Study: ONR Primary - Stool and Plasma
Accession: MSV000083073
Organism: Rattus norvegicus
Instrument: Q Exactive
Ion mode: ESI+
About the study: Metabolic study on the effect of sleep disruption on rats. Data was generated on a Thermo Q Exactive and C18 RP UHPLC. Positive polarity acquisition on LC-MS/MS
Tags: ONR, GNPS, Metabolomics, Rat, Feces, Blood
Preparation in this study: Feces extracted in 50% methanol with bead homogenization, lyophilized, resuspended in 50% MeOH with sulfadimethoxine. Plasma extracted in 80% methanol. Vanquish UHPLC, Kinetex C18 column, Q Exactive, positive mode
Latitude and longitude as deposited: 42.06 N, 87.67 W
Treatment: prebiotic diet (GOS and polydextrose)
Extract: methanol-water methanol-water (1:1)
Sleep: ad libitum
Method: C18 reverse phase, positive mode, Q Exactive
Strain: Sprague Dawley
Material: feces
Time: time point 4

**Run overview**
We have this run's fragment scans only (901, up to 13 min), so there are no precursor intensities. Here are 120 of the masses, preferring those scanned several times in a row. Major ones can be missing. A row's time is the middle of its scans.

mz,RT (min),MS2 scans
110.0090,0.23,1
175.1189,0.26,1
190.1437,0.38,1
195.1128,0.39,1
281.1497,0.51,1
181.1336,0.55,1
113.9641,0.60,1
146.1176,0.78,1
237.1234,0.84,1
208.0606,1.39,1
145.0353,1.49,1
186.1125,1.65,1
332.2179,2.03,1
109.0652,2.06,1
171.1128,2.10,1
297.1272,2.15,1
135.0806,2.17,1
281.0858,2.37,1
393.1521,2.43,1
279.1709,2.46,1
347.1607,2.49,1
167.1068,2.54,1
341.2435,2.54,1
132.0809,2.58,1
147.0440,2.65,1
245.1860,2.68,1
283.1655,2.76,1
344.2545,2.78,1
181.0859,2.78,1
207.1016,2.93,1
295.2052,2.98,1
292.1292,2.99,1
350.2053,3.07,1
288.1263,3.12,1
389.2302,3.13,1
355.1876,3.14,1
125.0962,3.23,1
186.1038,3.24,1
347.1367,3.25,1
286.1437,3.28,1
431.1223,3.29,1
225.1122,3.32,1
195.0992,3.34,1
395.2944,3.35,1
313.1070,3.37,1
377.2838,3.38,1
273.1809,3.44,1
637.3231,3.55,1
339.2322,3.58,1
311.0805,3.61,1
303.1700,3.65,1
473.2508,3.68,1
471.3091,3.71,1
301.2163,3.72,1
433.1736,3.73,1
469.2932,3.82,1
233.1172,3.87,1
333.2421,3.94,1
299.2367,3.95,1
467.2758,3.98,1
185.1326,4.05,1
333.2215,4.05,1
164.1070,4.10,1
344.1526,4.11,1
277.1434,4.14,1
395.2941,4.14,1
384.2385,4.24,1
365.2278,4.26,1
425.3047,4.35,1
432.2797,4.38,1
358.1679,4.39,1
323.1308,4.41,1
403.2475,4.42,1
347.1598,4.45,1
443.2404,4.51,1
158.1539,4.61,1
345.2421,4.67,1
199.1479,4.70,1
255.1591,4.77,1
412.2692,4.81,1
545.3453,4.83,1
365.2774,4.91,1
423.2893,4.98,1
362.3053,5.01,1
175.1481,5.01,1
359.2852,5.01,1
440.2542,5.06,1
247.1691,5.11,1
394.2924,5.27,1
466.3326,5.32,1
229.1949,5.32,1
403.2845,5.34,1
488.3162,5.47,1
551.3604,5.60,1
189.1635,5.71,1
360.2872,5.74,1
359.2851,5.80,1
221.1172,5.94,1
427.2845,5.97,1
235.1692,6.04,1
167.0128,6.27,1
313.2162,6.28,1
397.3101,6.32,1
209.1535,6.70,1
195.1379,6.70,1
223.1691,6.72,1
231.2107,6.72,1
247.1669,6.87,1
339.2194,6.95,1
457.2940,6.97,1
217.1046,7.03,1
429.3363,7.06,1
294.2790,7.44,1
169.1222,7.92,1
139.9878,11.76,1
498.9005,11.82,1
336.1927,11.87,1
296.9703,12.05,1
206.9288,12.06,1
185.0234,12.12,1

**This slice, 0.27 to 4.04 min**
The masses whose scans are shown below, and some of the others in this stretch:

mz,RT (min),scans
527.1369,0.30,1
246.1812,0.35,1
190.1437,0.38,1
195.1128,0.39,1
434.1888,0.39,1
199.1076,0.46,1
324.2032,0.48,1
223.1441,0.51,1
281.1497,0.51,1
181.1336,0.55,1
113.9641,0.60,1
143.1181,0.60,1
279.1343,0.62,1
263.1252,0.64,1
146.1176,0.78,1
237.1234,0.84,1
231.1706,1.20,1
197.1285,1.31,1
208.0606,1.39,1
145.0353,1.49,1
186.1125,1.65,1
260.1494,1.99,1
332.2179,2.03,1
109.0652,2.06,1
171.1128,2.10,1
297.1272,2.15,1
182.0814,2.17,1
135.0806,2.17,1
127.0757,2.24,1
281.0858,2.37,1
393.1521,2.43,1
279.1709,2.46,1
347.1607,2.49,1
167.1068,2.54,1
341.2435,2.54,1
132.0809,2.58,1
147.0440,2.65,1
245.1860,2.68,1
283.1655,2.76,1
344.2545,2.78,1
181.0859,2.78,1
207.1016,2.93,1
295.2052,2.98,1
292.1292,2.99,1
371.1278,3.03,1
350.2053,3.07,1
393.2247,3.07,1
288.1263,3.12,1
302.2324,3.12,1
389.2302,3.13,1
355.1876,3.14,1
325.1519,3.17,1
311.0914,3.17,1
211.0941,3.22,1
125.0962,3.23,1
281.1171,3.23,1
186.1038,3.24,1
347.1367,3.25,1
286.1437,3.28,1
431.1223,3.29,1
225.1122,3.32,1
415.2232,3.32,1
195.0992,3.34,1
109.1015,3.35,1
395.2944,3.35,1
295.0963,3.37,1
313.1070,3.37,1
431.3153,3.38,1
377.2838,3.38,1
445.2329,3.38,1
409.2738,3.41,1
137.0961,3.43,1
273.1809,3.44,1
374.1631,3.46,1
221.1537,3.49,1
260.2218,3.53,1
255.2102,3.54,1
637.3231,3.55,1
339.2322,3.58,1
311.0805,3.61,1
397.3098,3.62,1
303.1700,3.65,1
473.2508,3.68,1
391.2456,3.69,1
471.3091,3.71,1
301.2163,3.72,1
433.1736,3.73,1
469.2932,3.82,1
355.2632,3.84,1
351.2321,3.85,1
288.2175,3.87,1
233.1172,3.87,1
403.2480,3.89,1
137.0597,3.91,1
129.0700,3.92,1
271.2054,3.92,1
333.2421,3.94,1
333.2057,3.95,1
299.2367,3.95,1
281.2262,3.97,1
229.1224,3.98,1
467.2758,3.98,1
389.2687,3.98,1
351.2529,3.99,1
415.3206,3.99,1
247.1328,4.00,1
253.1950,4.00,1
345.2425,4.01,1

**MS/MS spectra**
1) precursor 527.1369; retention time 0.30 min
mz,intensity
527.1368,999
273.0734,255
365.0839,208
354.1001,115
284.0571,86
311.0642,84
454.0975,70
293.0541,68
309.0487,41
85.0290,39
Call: Losses from the precursor: C6H10O5 to 365.0839. By mass alone: 85.0290 C4H5O2+.

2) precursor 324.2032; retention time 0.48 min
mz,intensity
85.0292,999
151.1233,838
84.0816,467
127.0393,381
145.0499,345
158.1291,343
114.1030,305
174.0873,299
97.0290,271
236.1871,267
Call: By mass alone: 174.0873 C6H12N3O3+, 158.1291 C7H16N3O+, 151.1233 C9H15N2+, 114.1030 C5H12N3+, 97.0290 C5H5O2+, 85.0292 C4H5O2+, 84.0816 C5H10N+. Often a marker: 84.0816 (lysine or pipecolate immonium); isomers are possible. Formula candidates: C15H26N5O3+, score 0.38.

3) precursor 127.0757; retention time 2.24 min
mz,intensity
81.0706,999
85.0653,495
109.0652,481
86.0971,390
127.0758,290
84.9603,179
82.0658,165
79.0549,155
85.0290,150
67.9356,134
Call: Losses from the precursor: H2O to 109.0652, C2H2O to 85.0653, C3H6 to 85.0290, CH2O2 to 81.0706. By mass alone: 109.0652 C7H9O+, 85.0653 C5H9O+, 85.0290 C4H5O2+, 82.0658 C5H8N+, 81.0706 C6H9+, 79.0549 C6H7+.

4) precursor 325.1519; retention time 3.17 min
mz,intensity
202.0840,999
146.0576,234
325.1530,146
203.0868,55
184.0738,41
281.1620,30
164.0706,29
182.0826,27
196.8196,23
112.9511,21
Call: Likely formula C17H22N2O3 ([M+Na]+, ion C17H22N2NaO3+).
Peaks:
  146.0576: C7H9NNaO+
  202.0840: C10H13NNaO2+
  325.1530: precursor

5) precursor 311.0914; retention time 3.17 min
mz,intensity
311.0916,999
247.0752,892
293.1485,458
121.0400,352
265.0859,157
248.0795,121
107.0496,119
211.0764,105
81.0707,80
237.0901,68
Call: Best ion formula, uncertain: C18H15O5+.
Peaks:
  81.0707: C6H9+
  107.0496: C7H7O+
  211.0764: C14H11O2+
  247.0752: C17H11O2+ loss of CH2O2 + H2O
  265.0859: C17H13O3+ loss of CH2O2
  311.0916: precursor

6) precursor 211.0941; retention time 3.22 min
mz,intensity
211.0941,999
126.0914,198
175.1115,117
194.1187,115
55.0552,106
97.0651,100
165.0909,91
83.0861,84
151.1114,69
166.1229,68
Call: Best ion formula, uncertain: C9H16NaO4+. This scan alone may not settle the call.

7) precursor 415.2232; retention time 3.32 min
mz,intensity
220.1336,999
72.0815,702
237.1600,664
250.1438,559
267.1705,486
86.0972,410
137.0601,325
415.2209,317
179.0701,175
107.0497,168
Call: Likely formula C23H30N2O5 ([M+H]+, ion C23H31N2O5+). Class: Phenols.
Candidates for C23H30N2O5 [M+H]+, with the chance of each:
  21% COc1cc(CCC(=O)NCCCCNC(=O)CCc2ccc(O)cc2)ccc1O (in silico)
  79% other
Peaks:
  72.0815: C4H10N+
  86.0972: C5H12N+
  107.0497: C7H7O+
  137.0601: C8H9O2+
  179.0701: C10H11O3+
  220.1336: C13H18NO2+
  237.1600: C13H21N2O2+
  250.1438: C14H20NO3+
  267.1705: C14H23N2O3+
  415.2209: precursor

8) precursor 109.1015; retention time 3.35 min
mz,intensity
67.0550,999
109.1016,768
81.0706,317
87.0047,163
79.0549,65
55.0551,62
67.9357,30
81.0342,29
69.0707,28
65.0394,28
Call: Composition C8H13+; not identified further.
Peaks:
  55.0551: C4H7+ loss of C4H6
  67.0550: C5H7+ loss of C3H6
  79.0549: C6H7+ loss of C2H6
  81.0706: C6H9+ loss of C2H4
  109.1016: precursor

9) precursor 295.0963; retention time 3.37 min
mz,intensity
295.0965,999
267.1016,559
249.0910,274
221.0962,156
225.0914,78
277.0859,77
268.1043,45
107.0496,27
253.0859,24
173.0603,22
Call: Composition C18H15O4+; not identified further.
Peaks:
  107.0496: C7H7O+
  221.0962: C16H13O+ loss of C2H2O3
  225.0914: C15H13O2+ loss of C3H2O2
  249.0910: C17H13O2+ loss of CH2O2
  253.0859: C16H13O3+ loss of C2H2O
  267.1016: C17H15O3+ loss of CO
  277.0859: C18H13O3+ loss of H2O
  295.0965: precursor

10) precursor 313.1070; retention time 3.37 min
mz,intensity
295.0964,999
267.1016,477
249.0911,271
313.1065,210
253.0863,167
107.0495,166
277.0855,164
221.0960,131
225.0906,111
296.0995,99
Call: Likely formula C18H16O5 ([M+H]+, ion C18H17O5+).
Peaks:
  107.0495: C7H7O+
  221.0960: C16H13O+ loss of C2H4O4
  225.0906: C15H13O2+ loss of C3H4O3
  249.0911: C17H13O2+ loss of CH2O2 + H2O
  253.0863: C16H13O3+ loss of C2H4O2
  267.1016: C17H15O3+ loss of CH2O2
  277.0855: C18H13O3+ loss of 2 H2O
  295.0964: C18H15O4+ loss of H2O
  313.1065: precursor

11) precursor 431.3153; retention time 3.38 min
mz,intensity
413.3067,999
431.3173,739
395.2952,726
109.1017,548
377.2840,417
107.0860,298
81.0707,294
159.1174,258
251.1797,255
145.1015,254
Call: Composition C27H43O4+; not identified further. Class: Steroids and steroid derivatives.
Peaks:
  81.0707: C6H9+
  107.0860: C8H11+
  109.1017: C8H13+
  145.1015: C11H13+
  159.1174: C12H15+
  377.2840: C27H37O+ loss of 3 H2O
  395.2952: C27H39O2+ loss of 2 H2O
  413.3067: C27H41O3+ loss of H2O
  431.3173: precursor

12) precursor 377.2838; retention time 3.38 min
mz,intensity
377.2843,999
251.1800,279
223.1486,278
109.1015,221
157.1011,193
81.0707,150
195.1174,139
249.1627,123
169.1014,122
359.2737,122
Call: Composition C27H37O+; not identified further. Class: Steroids and steroid derivatives.
Peaks:
  81.0707: C6H9+
  109.1015: C8H13+
  157.1011: C12H13+
  169.1014: C13H13+
  195.1174: C15H15+
  223.1486: C17H19+
  251.1800: C19H23+
  359.2737: C27H35+ loss of H2O
  377.2843: precursor

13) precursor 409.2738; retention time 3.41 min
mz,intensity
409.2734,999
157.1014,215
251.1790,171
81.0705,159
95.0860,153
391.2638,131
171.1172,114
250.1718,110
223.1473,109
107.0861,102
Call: Composition C27H37O3+; not identified further.
Candidates for C27H40O5 [M+H-2H2O]+, with the chance of each:
  26% CC(CC1CC(C)(O)C(=O)O1)C1CCC2C3=CC=C4CC(O)CC(O)C4(C)C3CCC21C
  5% CC(C=CCC(C)(O)C(=O)O)C1CCC2C3=CC=C4CC(O)CC(O)C4(C)C3CCC21C
  69% other
Peaks:
  81.0705: C6H9+
  95.0860: C7H11+
  107.0861: C8H11+
  157.1014: C12H13+
  171.1172: C13H15+
  250.1718: C19H22+•
  391.2638: C27H35O2+ loss of H2O
  409.2734: precursor

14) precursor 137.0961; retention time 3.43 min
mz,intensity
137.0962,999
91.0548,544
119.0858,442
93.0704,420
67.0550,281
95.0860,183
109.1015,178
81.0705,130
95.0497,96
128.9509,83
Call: Composition C9H13O+; not identified further.
Candidates for C9H12O [M+H]+, with the chance of each:
  6% 1-(cyclopenten-1-yl)but-3-en-2-one, C=CC(=O)CC1=CCCC1
  5% nonatrienal, CCC=CC=CC=CC=O
  89% other
Peaks:
  67.0550: C5H7+ loss of C4H6O
  81.0705: C6H9+ loss of C3H4O
  91.0548: C7H7+ loss of C2H6O
  93.0704: C7H9+ loss of C2H4O
  95.0497: C6H7O+ loss of C3H6
  95.0860: C7H11+ loss of C2H2O
  109.1015: C8H13+ loss of CO
  119.0858: C9H11+ loss of H2O
  137.0962: precursor

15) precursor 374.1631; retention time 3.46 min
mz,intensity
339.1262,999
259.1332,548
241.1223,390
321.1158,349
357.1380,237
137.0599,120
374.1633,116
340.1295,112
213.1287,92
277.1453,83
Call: Likely formula C17H24O6S ([M+NH4]+, ion C17H28NO6S+).
Peaks:
  137.0599: C8H9O2+
  213.1287: C15H17O+
  241.1223: C16H17O2+
  259.1332: C16H19O3+
  321.1158: C17H21O4S+ loss of 2 H2O + NH3
  339.1262: C17H23O5S+ loss of H2O + NH3
  357.1380: C17H25O6S+ loss of NH3
  374.1633: precursor

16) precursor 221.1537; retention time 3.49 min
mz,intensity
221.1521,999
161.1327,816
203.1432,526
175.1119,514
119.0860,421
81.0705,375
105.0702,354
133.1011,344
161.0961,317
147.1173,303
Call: Composition C14H21O2+; not identified further.
Peaks:
  81.0705: C6H9+
  105.0702: C8H9+
  119.0860: C9H11+
  133.1011: C10H13+ loss of C4H8O2
  147.1173: C11H15+ loss of C3H6O2
  161.0961: C11H13O+ loss of C3H8O
  161.1327: C12H17+ loss of C2H4O2
  175.1119: C12H15O+ loss of C2H6O
  203.1432: C14H19O+ loss of H2O
  221.1521: precursor

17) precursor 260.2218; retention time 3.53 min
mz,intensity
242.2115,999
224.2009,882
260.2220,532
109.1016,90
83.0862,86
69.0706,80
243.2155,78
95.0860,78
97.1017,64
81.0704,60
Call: Likely formula C14H29NO3 ([M+H]+, ion C14H30NO3+). Class: Fatty Acyls.
Peaks:
  69.0706: C5H9+
  81.0704: C6H9+
  83.0862: C6H11+
  95.0860: C7H11+
  97.1017: C7H13+
  109.1016: C8H13+
  224.2009: C14H26NO+ loss of 2 H2O
  242.2115: C14H28NO2+ loss of H2O
  260.2220: precursor

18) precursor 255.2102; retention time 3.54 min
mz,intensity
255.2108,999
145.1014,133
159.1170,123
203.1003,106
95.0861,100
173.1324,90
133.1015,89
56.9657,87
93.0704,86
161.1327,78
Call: Composition C19H27+; not identified further.
Candidates, with the chance of each:
  14% Androsterone, CC12CCC3C(CCC4CC(O)CCC43C)C1CCC2=O as [M+H-2H2O]+
  6% CC(C=CC1C(C)=CCCC1(C)C)=CC=CC=CCO as [M+H-H2O]+
  6% CC(C=CC1=C(C)CCCC1C)=CC=CC(C)=CCO as [M+H-H2O]+
  74% other
Peaks:
  93.0704: C7H9+
  95.0861: C7H11+
  133.1015: C10H13+
  145.1014: C11H13+
  159.1170: C12H15+ loss of C7H12
  161.1327: C12H17+ loss of C7H10
  173.1324: C13H17+ loss of C6H10
  255.2108: precursor

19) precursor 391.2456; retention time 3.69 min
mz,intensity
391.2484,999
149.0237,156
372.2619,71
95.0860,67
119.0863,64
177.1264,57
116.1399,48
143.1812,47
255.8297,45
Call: Best ion formula, uncertain: C21H36NaO5+.
Peaks:
  95.0860: C7H11+
  119.0863: C9H11+
  149.0237: C8H5O3+
  391.2484: precursor

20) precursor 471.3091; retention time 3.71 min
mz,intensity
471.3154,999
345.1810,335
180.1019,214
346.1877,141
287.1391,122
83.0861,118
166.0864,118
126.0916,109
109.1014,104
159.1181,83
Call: By mass alone: 126.0916 C7H12NO+, 109.1014 C8H13+, 83.0861 C6H11+.

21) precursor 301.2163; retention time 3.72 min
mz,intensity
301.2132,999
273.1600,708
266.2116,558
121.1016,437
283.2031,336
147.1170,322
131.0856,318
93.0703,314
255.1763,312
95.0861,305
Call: Composition C20H29O2+; not identified further.
Peaks:
  93.0703: C7H9+
  95.0861: C7H11+
  121.1016: C9H13+
  131.0856: C10H11+
  147.1170: C11H15+

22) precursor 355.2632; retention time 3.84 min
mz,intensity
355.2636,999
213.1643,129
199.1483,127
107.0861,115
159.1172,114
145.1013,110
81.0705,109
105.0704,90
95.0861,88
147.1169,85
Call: Composition C24H35O2+; not identified further. Class: Steroids and steroid derivatives.
Peaks:
  81.0705: C6H9+
  95.0861: C7H11+
  105.0704: C8H9+
  107.0861: C8H11+
  145.1013: C11H13+
  147.1169: C11H15+
  159.1172: C12H15+
  199.1483: C15H19+
  213.1643: C16H21+
  355.2636: precursor

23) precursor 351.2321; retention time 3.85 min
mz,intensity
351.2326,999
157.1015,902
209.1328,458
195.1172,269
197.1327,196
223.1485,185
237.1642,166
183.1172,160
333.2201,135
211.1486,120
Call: Composition C24H31O2+; not identified further.
Peaks:
  157.1015: C12H13+
  183.1172: C14H15+
  195.1172: C15H15+
  197.1327: C15H17+
  209.1328: C16H17+
  211.1486: C16H19+
  223.1485: C17H19+
  237.1642: C18H21+
  351.2326: precursor

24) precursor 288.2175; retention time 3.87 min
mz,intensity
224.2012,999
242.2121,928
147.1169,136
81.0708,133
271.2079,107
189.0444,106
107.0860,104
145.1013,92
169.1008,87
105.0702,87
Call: Composition C15H30NO4+; not identified further. Class: Carboxylic acids and derivatives.
Peaks:
  81.0708: C6H9+
  105.0702: C8H9+
  107.0860: C8H11+
  145.1013: C11H13+
  147.1169: C11H15+
  224.2012: C14H26NO+ loss of CH2O2 + H2O
  242.2121: C14H28NO2+ loss of CH2O2

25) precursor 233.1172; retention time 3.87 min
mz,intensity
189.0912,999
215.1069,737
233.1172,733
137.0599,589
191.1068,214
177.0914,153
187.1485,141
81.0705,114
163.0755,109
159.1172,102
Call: Composition C14H17O3+; not identified further.
Peaks:
  81.0705: C6H9+
  137.0599: C8H9O2+ loss of C6H8O
  159.1172: C12H15+ loss of C2H2O3
  163.0755: C10H11O2+ loss of C4H6O
  177.0914: C11H13O2+ loss of C3H4O
  189.0912: C12H13O2+ loss of C2H4O
  191.1068: C12H15O2+ loss of C2H2O
  215.1069: C14H15O2+ loss of H2O
  233.1172: precursor

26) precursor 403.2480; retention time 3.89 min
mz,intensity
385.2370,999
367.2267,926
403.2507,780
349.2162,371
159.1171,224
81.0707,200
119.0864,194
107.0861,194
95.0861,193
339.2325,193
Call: Composition C24H35O5+; not identified further. Class: Steroids and steroid derivatives.
Peaks:
  81.0707: C6H9+
  95.0861: C7H11+
  107.0861: C8H11+
  119.0864: C9H11+
  159.1171: C12H15+
  339.2325: C23H31O2+ loss of CH2O2 + H2O
  349.2162: C24H29O2+ loss of 3 H2O
  367.2267: C24H31O3+ loss of 2 H2O
  385.2370: C24H33O4+ loss of H2O
  403.2507: precursor

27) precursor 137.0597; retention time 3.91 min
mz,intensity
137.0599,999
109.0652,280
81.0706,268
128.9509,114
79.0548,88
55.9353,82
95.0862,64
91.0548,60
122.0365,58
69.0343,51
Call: Composition C8H9O2+; not identified further.
Peaks:
  69.0343: C4H5O+ loss of C4H4O
  79.0548: C6H7+ loss of C2H2O2
  81.0706: C6H9+ loss of C2O2
  91.0548: C7H7+ loss of CH2O2
  109.0652: C7H9O+ loss of CO
  122.0365: C7H6O2+•
  137.0599: precursor

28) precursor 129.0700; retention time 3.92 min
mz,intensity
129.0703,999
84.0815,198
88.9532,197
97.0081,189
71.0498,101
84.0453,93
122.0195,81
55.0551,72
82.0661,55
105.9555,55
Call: Unknown.

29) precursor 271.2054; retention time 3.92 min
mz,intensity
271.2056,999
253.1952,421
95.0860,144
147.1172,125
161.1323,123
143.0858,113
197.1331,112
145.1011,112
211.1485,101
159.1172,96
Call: Composition C19H27O+; not identified further. Class: Steroids and steroid derivatives.
Peaks:
  95.0860: C7H11+
  143.0858: C11H11+
  145.1011: C11H13+
  147.1172: C11H15+
  159.1172: C12H15+
  161.1323: C12H17+
  197.1331: C15H17+ loss of C4H10O
  211.1485: C16H19+ loss of C3H8O
  253.1952: C19H25+ loss of H2O
  271.2056: precursor

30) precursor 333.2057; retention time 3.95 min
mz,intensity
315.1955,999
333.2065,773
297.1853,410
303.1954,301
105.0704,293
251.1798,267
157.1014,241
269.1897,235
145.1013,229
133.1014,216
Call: Likely formula C20H28O4 ([M+H]+, ion C20H29O4+).
Peaks:
  105.0704: C8H9+
  133.1014: C10H13+
  145.1013: C11H13+
  157.1014: C12H13+
  251.1798: C19H23+
  269.1897: C19H25O+ loss of CH2O2 + H2O
  297.1853: C20H25O2+ loss of 2 H2O
  303.1954: C19H27O3+ loss of CH2O
  315.1955: C20H27O3+ loss of H2O
  333.2065: precursor

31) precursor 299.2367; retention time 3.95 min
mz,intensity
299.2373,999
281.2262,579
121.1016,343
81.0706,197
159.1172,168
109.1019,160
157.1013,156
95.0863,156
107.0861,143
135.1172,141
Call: Composition C21H31O+; not identified further. Class: Steroids and steroid derivatives.
Peaks:
  81.0706: C6H9+
  95.0863: C7H11+
  107.0861: C8H11+
  109.1019: C8H13+
  121.1016: C9H13+
  135.1172: C10H15+
  157.1013: C12H13+
  159.1172: C12H15+
  281.2262: C21H29+ loss of H2O
  299.2373: precursor

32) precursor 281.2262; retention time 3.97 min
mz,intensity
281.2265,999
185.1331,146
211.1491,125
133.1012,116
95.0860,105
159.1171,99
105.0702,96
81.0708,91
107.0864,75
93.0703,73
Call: Composition C21H29+; not identified further. Class: Steroids and steroid derivatives.
Candidates, with the chance of each:
  26% pregnenolone, CC(=O)C1CCC2C3CC=C4CC(O)CCC4(C)C3CCC12C as [M+H-2H2O]+
  5% C=C1C=C2CCC3C(=CCC4(C)C(=C)CCC34)C2(C)CC1 as [M+H]+
  5% C#CC1CC2CC(O)CCC2(C)C2CCC3(C)C(O)CCC3C12 as [M+H-2H2O]+
  4% C=CC=C(C)C=CC=C(C)C=CC1=C(C)C=CCC1(C)C as [M+H]+
  60% other
Peaks:
  81.0708: C6H9+
  93.0703: C7H9+
  95.0860: C7H11+
  105.0702: C8H9+
  107.0864: C8H11+
  133.1012: C10H13+
  159.1171: C12H15+
  185.1331: C14H17+ loss of C7H12
  211.1491: C16H19+ loss of C5H10
  281.2265: precursor

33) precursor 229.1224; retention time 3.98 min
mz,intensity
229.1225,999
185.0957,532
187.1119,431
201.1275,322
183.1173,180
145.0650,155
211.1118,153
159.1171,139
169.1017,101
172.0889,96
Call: Losses from the precursor: H2O to 211.1118, CO to 201.1275, C2H2O to 187.1119, CH2O2 to 183.1173. By mass alone: 169.1017 C13H13+, 159.1171 C12H15+.

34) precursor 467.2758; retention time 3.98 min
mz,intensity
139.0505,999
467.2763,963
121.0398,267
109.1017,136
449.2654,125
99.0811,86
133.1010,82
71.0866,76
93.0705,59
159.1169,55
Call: Best ion formula, uncertain: C24H39N2O7+. This scan alone may not settle the call.
Peaks:
  71.0866: C5H11+
  93.0705: C7H9+
  99.0811: C6H11O+
  109.1017: C8H13+
  121.0398: C6H5N2O+
  133.1010: C10H13+
  139.0505: C6H7N2O2+
  159.1169: C12H15+
  449.2654: C24H37N2O6+ loss of H2O
  467.2763: precursor

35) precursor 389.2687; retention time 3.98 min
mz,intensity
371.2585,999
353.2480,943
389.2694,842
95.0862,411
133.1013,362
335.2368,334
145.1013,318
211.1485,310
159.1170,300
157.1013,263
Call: Likely formula C24H40O6 ([M+H-2H2O]+, ion C24H37O4+). Class: Steroids and steroid derivatives.
Candidates, with the chance of each:
  11% 3beta,7alpha,12alpha-Trihydroxychol-5-en-24-oic Acid, CC(CCC(=O)O)C1CCC2C3C(O)C=C4CC(O)CCC4(C)C3CC(O)C12C as [M+H-H2O]+
  5% CC(CCC(=O)O)C1CCC2C3C(O)C(O)C4CC(O)CCC4(C)C3CC(O)C12C as [M+H-2H2O]+
  4% CC(CCC(=O)O)C1CCC2C3C(=O)C(O)C4CC(O)CCC4(C)C3CCC12C as [M+H-H2O]+
  80% other
Peaks:
  95.0862: C7H11+
  133.1013: C10H13+
  145.1013: C11H13+
  157.1013: C12H13+
  159.1170: C12H15+
  211.1485: C16H19+
  335.2368: C24H31O+ loss of 3 H2O
  353.2480: C24H33O2+ loss of 2 H2O
  371.2585: C24H35O3+ loss of H2O
  389.2694: precursor

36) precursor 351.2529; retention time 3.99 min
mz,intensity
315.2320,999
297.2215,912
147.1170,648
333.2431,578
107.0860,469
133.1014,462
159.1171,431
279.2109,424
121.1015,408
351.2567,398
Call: Likely formula C21H34O4 ([M+H]+, ion C21H35O4+). Class: Steroids and steroid derivatives.
Candidates for C21H34O4 [M+H]+, with the chance of each:
  30% 3alpha,20alpha,21-Trihydroxy-5beta-pregnane-11-one, CC12CC(=O)C3C(CCC4CC(O)CCC43C)C1CCC2C(O)CO
  7% Pregnanetriolone, CC(O)C1(O)CCC2C3CCC4CC(O)CCC4(C)C3C(=O)CC21C
  63% other
Peaks:
  107.0860: C8H11+
  121.1015: C9H13+
  133.1014: C10H13+
  147.1170: C11H15+
  159.1171: C12H15+
  279.2109: C21H27+
  297.2215: C21H29O+ loss of 3 H2O
  315.2320: C21H31O2+ loss of 2 H2O
  333.2431: C21H33O3+ loss of H2O
  351.2567: precursor

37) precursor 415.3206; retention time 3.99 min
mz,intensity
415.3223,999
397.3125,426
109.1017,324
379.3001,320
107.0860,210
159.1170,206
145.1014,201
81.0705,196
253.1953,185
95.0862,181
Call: Composition C27H43O3+; not identified further. Class: Steroids and steroid derivatives.
Peaks:
  81.0705: C6H9+
  95.0862: C7H11+
  107.0860: C8H11+
  109.1017: C8H13+
  145.1014: C11H13+
  159.1170: C12H15+
  253.1953: C19H25+
  379.3001: C27H39O+ loss of 2 H2O
  397.3125: C27H41O2+ loss of H2O
  415.3223: precursor

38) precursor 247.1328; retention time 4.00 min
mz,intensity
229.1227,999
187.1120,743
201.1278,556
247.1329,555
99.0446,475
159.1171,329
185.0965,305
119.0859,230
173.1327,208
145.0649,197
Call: Composition C15H19O3+; not identified further.
Peaks:
  99.0446: C5H7O2+
  119.0859: C9H11+
  145.0649: C10H9O+
  159.1171: C12H15+ loss of C3H4O3
  173.1327: C13H17+ loss of C2H2O3
  185.0965: C13H13O+ loss of C2H6O2
  187.1120: C13H15O+ loss of C2H4O2
  201.1278: C14H17O+ loss of CH2O2
  229.1227: C15H17O2+ loss of H2O
  247.1329: precursor

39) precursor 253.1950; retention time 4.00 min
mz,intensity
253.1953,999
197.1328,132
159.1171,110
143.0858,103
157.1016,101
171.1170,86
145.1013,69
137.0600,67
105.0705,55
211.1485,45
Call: Composition C19H25+; not identified further.
Candidates, with the chance of each:
  10% CC12CCC(O)CC1=CCC1C2CCC23CC2=CCC13 as [M+H-H2O]+
  8% Dehydroepiandrosterone, CC12CCC3C(CC=C4CC(O)CCC43C)C1CCC2=O as [M+H-2H2O]+
  3% CC12C=CCC1C1C(O)C=C3CC(O)CCC3(C)C1CC2 as [M+H-2H2O]+ (in silico)
  79% other
Peaks:
  105.0705: C8H9+
  143.0858: C11H11+
  145.1013: C11H13+
  157.1016: C12H13+ loss of C7H12
  159.1171: C12H15+ loss of C7H10
  171.1170: C13H15+ loss of C6H10
  197.1328: C15H17+ loss of C4H8
  211.1485: C16H19+ loss of C3H6
  253.1953: precursor

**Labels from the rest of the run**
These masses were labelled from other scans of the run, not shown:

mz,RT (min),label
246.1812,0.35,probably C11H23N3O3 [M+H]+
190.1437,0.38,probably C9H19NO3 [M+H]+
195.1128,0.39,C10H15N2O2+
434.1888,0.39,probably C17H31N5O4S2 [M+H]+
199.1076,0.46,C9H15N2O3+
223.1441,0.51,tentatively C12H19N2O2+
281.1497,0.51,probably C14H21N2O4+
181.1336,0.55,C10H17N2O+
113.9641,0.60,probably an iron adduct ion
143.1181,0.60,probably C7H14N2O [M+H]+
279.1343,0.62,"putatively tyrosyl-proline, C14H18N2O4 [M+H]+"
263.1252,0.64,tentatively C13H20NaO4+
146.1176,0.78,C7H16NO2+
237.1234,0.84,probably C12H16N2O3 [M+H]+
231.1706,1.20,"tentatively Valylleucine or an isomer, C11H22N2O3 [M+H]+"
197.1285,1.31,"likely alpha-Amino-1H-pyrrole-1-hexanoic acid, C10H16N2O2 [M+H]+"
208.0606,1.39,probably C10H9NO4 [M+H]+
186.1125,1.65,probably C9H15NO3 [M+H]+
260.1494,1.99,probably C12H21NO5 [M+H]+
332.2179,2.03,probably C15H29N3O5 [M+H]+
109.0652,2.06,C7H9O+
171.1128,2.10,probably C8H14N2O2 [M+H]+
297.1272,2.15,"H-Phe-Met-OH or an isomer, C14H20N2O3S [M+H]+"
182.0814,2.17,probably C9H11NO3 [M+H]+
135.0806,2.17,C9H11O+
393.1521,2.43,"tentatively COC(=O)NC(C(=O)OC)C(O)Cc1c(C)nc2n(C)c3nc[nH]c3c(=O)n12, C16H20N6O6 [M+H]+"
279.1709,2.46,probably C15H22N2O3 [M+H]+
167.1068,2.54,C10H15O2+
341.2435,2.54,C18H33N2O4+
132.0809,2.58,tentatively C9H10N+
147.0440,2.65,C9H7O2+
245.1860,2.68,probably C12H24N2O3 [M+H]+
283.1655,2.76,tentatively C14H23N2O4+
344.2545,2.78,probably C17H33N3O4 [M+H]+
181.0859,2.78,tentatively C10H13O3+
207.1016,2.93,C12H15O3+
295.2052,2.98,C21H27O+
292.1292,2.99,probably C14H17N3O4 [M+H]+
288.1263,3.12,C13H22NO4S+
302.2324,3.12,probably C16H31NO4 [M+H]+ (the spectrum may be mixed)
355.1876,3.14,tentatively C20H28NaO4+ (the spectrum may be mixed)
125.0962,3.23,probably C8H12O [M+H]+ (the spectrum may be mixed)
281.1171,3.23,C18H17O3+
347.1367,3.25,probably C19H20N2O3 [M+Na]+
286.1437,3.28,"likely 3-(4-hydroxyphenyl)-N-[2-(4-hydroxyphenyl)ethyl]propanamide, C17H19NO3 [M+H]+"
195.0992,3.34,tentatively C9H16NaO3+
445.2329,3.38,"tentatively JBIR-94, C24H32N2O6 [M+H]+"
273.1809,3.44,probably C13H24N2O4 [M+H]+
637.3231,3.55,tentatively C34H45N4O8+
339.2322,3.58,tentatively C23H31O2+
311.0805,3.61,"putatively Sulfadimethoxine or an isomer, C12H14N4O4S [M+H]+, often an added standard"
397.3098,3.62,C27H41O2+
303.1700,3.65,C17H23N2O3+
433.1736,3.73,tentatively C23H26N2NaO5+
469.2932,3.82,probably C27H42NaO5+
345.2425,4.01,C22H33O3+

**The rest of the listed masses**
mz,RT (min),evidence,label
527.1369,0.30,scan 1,unknown
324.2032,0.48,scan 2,unknown
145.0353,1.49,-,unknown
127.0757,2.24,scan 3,unknown
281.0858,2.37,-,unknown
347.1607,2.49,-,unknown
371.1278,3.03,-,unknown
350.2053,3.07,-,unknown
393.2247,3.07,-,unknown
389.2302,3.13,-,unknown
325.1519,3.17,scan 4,probably C17H22N2O3 [M+Na]+
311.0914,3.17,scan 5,tentatively C18H15O5+
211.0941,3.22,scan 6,tentatively C9H16NaO4+
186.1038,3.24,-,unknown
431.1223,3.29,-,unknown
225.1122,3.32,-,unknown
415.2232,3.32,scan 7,probably C23H30N2O5 [M+H]+
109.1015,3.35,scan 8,C8H13+
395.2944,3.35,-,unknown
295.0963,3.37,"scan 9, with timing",probably [M+H-H2O]+ of the molecule that gives 313.1070 (C18H16O5)
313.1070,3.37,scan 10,probably C18H16O5 [M+H]+
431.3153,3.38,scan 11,C27H43O4+
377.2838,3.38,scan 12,C27H37O+
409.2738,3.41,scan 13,C27H37O3+
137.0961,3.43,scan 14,C9H13O+
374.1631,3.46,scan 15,probably C17H24O6S [M+NH4]+
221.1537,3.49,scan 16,C14H21O2+
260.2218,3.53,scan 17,probably C14H29NO3 [M+H]+
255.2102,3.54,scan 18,C19H27+
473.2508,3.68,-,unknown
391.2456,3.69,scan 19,tentatively C21H36NaO5+
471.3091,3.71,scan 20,unknown
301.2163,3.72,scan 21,C20H29O2+
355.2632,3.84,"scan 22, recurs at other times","C24H35O2+ (perhaps background, or a peak's tail)"
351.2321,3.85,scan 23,C24H31O2+
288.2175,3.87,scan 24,C15H30NO4+
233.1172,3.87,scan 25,C14H17O3+
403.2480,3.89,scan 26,C24H35O5+
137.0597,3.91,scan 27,C8H9O2+
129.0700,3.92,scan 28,unknown
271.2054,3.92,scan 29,C19H27O+
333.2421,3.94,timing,probably [M+H-H2O]+ of the molecule that gives 351.2529 (C21H34O4)
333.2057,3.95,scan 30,probably C20H28O4 [M+H]+
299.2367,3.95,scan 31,C21H31O+
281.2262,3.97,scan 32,C21H29+
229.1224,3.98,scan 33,unknown
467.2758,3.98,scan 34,tentatively C24H39N2O7+
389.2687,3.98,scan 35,probably C24H40O6 [M+H-2H2O]+
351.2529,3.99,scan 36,probably C21H34O4 [M+H]+
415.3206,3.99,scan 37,C27H43O3+
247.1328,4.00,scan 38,C15H19O3+
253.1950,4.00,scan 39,C19H25+

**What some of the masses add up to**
- At 3.37 min, 2 masses probably come from one molecule, C18H16O5: 313.1070 [M+H]+ and 295.0963 [M+H-H2O]+.
- At 3.99 min, 2 masses probably come from one molecule, C21H34O4: 351.2529 [M+H]+ and 333.2421 [M+H-H2O]+.